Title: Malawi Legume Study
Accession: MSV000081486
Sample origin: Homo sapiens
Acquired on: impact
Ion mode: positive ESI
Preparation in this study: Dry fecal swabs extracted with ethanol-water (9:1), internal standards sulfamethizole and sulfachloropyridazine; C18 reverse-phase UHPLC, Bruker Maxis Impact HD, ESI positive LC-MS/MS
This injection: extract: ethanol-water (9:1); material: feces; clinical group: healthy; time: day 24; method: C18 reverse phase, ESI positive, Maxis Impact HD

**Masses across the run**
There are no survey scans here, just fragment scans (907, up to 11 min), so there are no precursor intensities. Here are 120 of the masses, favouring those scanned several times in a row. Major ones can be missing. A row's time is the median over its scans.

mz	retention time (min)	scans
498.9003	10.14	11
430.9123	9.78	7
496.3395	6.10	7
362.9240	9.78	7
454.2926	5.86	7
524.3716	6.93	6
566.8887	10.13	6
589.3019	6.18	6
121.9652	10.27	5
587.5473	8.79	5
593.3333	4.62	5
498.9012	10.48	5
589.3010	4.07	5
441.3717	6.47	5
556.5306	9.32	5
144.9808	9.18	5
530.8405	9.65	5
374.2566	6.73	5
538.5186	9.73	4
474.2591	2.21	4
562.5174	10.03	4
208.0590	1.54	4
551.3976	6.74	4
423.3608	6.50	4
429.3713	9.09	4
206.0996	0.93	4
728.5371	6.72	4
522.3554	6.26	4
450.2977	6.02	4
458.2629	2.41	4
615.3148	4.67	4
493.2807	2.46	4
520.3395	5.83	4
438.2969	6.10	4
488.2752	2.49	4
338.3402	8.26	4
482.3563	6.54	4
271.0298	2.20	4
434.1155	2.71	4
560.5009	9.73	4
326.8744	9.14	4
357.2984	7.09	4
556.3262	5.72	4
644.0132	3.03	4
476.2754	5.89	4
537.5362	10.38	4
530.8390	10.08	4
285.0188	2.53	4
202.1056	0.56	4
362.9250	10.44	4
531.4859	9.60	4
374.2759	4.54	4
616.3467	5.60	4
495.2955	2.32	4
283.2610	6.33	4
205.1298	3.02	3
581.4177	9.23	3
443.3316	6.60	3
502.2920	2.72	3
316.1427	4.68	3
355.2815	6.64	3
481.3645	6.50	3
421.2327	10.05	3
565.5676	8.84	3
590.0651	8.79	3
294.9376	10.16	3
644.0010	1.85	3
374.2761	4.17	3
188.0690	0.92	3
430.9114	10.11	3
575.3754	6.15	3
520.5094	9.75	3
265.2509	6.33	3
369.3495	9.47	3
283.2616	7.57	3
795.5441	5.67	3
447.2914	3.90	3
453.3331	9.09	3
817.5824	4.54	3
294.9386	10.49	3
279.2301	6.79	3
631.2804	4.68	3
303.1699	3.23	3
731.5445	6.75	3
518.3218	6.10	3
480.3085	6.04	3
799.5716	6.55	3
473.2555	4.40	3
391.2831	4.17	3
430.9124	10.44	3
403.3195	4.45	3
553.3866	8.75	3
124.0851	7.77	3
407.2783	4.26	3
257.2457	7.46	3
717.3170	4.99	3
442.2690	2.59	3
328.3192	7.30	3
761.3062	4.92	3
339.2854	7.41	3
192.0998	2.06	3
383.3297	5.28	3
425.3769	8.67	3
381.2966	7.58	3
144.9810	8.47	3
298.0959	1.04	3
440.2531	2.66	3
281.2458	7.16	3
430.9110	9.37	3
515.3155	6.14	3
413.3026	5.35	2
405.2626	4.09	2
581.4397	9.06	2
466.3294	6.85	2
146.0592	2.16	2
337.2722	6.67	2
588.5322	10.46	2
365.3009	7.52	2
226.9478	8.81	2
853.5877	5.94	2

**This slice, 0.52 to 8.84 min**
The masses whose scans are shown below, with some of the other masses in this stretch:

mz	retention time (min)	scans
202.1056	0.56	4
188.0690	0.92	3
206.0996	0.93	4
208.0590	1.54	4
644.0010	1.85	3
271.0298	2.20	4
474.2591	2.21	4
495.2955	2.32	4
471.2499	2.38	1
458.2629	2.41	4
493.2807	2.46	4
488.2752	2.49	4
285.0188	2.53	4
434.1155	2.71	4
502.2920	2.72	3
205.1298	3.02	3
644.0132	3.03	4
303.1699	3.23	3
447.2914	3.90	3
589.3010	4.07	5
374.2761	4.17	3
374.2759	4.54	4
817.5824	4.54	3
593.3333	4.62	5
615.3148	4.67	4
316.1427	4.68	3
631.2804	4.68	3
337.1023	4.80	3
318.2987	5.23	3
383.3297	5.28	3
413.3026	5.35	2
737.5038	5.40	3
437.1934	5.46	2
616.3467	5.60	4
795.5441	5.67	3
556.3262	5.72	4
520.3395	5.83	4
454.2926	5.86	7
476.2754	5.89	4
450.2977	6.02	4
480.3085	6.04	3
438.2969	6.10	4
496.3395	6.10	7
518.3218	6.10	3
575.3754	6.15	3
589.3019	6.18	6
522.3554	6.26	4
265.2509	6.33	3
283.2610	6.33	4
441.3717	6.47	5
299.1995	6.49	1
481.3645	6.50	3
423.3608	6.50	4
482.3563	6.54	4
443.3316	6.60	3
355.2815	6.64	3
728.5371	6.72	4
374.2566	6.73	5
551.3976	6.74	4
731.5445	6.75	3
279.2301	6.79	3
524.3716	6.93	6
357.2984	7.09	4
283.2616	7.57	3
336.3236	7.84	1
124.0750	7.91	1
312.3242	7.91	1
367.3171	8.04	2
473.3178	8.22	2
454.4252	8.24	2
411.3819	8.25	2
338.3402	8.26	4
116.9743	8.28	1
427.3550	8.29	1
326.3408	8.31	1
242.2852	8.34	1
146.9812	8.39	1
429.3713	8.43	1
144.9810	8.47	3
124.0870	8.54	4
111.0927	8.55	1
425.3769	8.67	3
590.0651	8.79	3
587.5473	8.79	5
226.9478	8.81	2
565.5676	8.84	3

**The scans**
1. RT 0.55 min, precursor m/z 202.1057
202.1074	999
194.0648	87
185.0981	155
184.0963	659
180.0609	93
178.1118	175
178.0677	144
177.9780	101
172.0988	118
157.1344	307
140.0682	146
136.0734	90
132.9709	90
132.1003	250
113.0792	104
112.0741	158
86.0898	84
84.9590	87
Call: Unassigned.

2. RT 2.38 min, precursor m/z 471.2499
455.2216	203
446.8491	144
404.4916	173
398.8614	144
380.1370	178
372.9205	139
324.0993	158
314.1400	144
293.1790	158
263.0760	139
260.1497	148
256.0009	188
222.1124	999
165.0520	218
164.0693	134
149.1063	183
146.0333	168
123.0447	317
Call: Fragments with one fitting formula: 149.1063 C9H13N2+, 123.0447 C7H7O2+.

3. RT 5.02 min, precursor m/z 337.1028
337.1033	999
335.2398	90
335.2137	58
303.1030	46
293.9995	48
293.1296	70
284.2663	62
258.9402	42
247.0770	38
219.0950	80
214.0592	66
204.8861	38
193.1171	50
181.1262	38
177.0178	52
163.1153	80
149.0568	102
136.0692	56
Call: Ion formula probably C18H18NaO5+. This ion alone may not settle the call.

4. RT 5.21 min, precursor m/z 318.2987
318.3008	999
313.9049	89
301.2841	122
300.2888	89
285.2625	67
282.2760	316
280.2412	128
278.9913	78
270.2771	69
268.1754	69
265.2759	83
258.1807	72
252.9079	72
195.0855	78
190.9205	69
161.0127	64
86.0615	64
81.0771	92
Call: Ion formula probably C18H40NO3+.

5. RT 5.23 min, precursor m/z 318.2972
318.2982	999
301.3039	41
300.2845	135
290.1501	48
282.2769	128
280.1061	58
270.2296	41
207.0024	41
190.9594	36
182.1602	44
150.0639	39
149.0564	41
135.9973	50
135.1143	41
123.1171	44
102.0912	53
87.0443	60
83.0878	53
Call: Mass differences fit H2O to 300.2845. Fragments with one fitting formula: 87.0443 C4H7O2+.

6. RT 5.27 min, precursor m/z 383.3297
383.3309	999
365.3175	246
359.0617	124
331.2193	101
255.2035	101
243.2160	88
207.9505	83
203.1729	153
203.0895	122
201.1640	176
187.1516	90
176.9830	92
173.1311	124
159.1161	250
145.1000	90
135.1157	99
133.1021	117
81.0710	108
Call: The ion is C27H43O+.

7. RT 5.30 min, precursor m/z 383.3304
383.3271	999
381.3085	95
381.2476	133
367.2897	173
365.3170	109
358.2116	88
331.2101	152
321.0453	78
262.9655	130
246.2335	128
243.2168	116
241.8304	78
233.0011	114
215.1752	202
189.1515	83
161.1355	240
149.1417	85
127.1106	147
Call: The ion is C27H43O+. A better scan would help confirm this.

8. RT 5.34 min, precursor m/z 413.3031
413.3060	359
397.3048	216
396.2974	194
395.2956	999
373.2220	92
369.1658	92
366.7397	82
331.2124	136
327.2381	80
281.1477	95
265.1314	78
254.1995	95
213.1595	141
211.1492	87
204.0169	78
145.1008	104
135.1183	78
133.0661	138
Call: Ion formula probably C27H41O3+.
Peak formulas, by exact mass: m/z 145.1008 C11H13+; m/z 395.2956 C27H39O2+; m/z 413.3060 C27H41O3+ (precursor)

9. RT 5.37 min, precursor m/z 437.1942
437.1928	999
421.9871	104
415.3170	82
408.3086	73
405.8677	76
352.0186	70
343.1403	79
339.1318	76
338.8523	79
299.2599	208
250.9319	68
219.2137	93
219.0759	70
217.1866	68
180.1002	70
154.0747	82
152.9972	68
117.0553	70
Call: Ion formula probably C24H30NaO6+. A better scan would help confirm this.

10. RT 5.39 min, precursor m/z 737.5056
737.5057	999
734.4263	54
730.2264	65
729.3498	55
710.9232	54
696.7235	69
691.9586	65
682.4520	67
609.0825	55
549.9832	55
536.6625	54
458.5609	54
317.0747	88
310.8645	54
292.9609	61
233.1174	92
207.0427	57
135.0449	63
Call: Ion formula probably C36H74NaO13+. This ion alone may not settle the call.

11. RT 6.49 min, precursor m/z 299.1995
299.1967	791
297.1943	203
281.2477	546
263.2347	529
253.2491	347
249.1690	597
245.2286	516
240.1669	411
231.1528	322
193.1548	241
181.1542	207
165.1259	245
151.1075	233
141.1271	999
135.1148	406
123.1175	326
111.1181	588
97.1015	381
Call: Ion formula probably C20H27O2+. A better scan would help confirm this.

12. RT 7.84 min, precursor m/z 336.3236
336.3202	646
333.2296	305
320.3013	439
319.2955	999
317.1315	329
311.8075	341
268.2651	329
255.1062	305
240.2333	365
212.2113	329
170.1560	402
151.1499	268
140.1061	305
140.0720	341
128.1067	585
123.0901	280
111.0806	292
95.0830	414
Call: Mass differences fit NH3 to 319.2955. Fragments with one fitting formula: 111.0806 C7H11O+.

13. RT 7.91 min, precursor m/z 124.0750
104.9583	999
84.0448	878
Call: Ion formula probably C7H10NO+. A better scan would help confirm this.

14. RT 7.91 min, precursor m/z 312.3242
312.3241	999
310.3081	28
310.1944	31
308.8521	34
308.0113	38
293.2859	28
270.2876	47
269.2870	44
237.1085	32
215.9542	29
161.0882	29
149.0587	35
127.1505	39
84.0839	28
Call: Ion formula probably C20H42NO+. A better scan would help confirm this.

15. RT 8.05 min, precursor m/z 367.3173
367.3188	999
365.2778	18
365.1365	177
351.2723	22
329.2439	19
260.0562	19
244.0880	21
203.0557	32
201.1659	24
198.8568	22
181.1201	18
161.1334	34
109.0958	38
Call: Ion formula probably C21H44NaO3+. A better scan would help confirm this.

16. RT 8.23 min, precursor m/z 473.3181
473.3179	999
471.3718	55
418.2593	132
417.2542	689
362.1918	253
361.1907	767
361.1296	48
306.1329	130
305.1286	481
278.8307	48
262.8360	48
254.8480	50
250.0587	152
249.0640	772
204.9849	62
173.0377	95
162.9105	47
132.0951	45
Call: C29H46O3P+; most likely C29H45O3P as [M+H]+. No structure assigned. Likely class: Benzene and substituted derivatives. A better scan would help confirm this.
Structure candidates for C29H45O3P [M+H]+, most likely first: bis(2,4-ditert-butylphenyl) methyl phosphite, COP(Oc1ccc(C(C)(C)C)cc1C(C)(C)C)Oc1ccc(C(C)(C)C)cc1C(C)(C)C: 0.17; CC(C)(C)c1ccc(OP(C)(=O)Oc2ccc(C(C)(C)C)cc2C(C)(C)C)c(C(C)(C)C)c1: 0.15; something else: 0.68
Peak formulas, by exact mass: m/z 305.1286 C17H22O3P+; m/z 361.1907 C21H30O3P+; m/z 417.2542 C25H38O3P+; m/z 473.3179 C29H46O3P+ (precursor)

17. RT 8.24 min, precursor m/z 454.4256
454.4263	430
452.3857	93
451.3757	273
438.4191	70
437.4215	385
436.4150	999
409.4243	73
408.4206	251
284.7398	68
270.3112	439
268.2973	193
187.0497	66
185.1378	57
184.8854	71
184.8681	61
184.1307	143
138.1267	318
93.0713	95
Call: The ion is C28H56NO3+. A better scan would help confirm this.
Structure candidates for C28H55NO3 [M+H]+, most likely first: 10-(octadecylamino)-10-oxodecanoic acid, CCCCCCCCCCCCCCCCCCNC(=O)CCCCCCCCC(=O)O: 0.12; something else: 0.88
Peak formulas, by exact mass: m/z 138.1267 C9H16N+; m/z 268.2973 C18H38N+; m/z 408.4206 C27H54NO+; m/z 436.4150 C28H54NO2+; m/z 454.4263 C28H56NO3+ (precursor)

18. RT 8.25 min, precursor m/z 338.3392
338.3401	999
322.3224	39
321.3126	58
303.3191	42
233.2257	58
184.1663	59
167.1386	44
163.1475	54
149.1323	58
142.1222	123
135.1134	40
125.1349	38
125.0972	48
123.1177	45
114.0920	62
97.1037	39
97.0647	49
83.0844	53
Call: The ion is C22H44NO+. A better scan would help confirm this.

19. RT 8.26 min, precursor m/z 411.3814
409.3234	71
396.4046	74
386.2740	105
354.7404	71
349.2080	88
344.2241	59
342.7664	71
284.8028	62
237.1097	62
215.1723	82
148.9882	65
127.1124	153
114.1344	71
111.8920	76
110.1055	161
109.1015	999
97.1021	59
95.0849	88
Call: C26H51O3+; most likely C26H50O3 as [M+H]+. No structure assigned. A better scan would help confirm this.
Peak formulas, by exact mass: m/z 95.0849 C7H11+; m/z 97.1021 C7H13+; m/z 109.1015 C8H13+; m/z 127.1124 C8H15O+

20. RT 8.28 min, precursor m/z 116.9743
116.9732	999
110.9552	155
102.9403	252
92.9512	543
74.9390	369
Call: Likely inorganic or metal-containing ion.

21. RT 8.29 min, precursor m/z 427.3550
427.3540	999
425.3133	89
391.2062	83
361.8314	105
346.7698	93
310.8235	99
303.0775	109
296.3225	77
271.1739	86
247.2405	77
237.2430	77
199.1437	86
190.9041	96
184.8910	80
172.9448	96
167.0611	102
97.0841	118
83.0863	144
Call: Ion formula probably C29H47O2+. A better scan would help confirm this.

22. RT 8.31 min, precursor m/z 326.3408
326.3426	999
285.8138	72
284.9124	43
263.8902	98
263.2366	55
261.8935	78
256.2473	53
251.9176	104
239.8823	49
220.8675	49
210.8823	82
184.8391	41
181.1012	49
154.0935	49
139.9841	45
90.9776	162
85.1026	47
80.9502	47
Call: Ion formula probably C21H44NO+. A better scan would help confirm this.

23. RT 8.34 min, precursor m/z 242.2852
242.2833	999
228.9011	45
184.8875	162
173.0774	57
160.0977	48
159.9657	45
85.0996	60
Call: Ion formula probably C16H36N+.

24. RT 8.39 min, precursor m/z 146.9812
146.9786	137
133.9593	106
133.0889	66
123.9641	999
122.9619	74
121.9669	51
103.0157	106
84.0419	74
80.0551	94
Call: Likely inorganic or metal-containing ion.

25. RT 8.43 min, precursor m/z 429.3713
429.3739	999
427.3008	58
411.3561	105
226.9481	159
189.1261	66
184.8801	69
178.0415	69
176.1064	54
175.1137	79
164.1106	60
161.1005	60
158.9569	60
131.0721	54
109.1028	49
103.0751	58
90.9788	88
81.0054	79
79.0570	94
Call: Ion formula probably C29H49O2+. A better scan would help confirm this.

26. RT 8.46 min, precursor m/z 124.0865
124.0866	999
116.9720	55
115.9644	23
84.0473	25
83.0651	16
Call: Ion formula probably C6H10N3+.

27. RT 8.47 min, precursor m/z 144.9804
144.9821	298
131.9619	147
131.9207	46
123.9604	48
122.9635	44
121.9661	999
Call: Ion formula probably C2H7ClO3P+. A better scan would help confirm this. Some main peaks are unassigned, so the spectrum may be mixed.

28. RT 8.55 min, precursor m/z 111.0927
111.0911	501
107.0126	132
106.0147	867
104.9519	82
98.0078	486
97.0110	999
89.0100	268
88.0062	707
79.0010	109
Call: Ion formula probably C6H11N2+. A better scan would help confirm this. Some main peaks are unassigned, so the spectrum may be mixed.

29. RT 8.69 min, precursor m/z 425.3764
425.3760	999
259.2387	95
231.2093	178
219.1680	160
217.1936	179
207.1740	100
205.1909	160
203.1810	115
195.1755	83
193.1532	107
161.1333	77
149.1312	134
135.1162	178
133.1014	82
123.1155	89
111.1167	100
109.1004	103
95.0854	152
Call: The ion is C30H49O+.

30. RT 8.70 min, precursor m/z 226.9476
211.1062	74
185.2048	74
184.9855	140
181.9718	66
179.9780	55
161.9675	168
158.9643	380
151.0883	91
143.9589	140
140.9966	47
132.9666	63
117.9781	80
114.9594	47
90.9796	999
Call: Likely inorganic or metal-containing ion.

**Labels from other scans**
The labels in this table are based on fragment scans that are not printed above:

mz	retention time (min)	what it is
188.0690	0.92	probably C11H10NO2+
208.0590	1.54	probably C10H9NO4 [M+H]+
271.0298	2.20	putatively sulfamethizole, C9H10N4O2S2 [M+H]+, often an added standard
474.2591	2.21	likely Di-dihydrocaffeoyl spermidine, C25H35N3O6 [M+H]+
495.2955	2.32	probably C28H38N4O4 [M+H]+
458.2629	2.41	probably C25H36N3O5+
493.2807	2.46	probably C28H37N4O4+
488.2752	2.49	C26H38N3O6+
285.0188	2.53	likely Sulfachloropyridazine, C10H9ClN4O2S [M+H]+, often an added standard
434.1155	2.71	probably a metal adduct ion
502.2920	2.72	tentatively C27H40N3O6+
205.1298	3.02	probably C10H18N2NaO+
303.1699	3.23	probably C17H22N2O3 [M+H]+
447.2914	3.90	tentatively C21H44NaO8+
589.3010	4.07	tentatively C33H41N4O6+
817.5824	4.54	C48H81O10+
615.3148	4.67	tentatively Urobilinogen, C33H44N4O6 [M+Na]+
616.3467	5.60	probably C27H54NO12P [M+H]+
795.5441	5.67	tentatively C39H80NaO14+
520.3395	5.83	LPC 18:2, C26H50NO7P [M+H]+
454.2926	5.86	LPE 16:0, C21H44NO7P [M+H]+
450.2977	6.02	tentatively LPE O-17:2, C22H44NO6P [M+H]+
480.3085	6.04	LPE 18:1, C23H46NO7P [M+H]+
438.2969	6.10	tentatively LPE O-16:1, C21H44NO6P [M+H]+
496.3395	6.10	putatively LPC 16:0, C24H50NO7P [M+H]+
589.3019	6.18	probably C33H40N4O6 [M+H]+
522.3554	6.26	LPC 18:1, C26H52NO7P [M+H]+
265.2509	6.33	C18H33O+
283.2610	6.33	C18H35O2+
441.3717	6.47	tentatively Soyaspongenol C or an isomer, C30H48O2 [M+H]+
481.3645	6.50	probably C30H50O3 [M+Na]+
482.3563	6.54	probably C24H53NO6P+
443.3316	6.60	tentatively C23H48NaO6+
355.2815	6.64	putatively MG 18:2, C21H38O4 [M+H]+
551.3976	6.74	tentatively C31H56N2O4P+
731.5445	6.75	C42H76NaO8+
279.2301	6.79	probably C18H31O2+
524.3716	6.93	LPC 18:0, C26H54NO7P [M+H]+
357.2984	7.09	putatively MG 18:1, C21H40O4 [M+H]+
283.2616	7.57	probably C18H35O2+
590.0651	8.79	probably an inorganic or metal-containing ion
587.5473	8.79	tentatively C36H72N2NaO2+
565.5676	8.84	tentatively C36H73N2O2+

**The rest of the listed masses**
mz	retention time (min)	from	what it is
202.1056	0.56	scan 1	no label
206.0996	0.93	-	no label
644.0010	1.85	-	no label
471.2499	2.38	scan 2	no label
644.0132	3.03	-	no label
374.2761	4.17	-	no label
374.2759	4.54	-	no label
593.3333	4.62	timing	probably [M+H]+ of the molecule that gives 615.3148 (tentatively Urobilinogen)
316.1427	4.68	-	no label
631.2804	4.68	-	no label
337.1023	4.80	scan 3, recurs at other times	tentatively C18H18NaO5+ (perhaps background, or a peak's tail)
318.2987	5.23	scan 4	tentatively C18H40NO3+
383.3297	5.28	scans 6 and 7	probably C27H43O+
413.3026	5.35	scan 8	tentatively C27H41O3+
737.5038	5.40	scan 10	tentatively C36H74NaO13+
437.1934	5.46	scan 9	tentatively C24H30NaO6+
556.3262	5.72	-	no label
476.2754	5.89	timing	probably [M+Na]+ of the molecule that gives 454.2926 (LPE 16:0)
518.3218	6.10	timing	probably [M+Na]+ of the molecule that gives 496.3395 (putatively LPC 16:0)
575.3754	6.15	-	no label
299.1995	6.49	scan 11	tentatively C20H27O2+
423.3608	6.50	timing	probably [M+H-H2O]+ of the molecule that gives 441.3717 (tentatively Soyaspongenol C or an isomer)
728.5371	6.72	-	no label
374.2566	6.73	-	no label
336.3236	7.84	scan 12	no label
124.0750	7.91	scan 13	tentatively C7H10NO+
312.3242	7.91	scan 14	tentatively C20H42NO+
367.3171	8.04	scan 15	tentatively C21H44NaO3+
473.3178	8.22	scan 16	probably C29H45O3P [M+H]+
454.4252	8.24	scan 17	probably C28H56NO3+
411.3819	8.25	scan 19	probably C26H50O3 [M+H]+
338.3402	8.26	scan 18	probably C22H44NO+
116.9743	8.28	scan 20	probably an inorganic or metal-containing ion
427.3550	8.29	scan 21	tentatively C29H47O2+
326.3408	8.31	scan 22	tentatively C21H44NO+
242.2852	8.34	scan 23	tentatively C16H36N+
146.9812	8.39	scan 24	probably an inorganic or metal-containing ion
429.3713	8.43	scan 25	tentatively C29H49O2+
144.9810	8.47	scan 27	tentatively C2H7ClO3P+ (the spectrum may be mixed)
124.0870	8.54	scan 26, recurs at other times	tentatively C6H10N3+ (perhaps background, or a peak's tail)
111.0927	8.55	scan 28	tentatively C6H11N2+ (the spectrum may be mixed)
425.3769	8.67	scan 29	probably C30H49O+
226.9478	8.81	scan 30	probably an inorganic or metal-containing ion

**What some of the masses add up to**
- At 4.67 min, 2 masses probably come from one molecule, tentatively Urobilinogen (C33H44N4O6): 615.3148 [M+Na]+ and 593.3333 [M+H]+.
- At 5.86 min, 2 masses probably come from one molecule, LPE 16:0 (C21H44NO7P): 454.2926 [M+H]+ and 476.2754 [M+Na]+.
- At 6.10 min, 2 masses probably come from one molecule, putatively LPC 16:0 (C24H50NO7P): 496.3395 [M+H]+ and 518.3218 [M+Na]+.
- At 6.47 min, 2 masses probably come from one molecule, tentatively Soyaspongenol C or an isomer (C30H48O2): 441.3717 [M+H]+ and 423.3608 [M+H-H2O]+.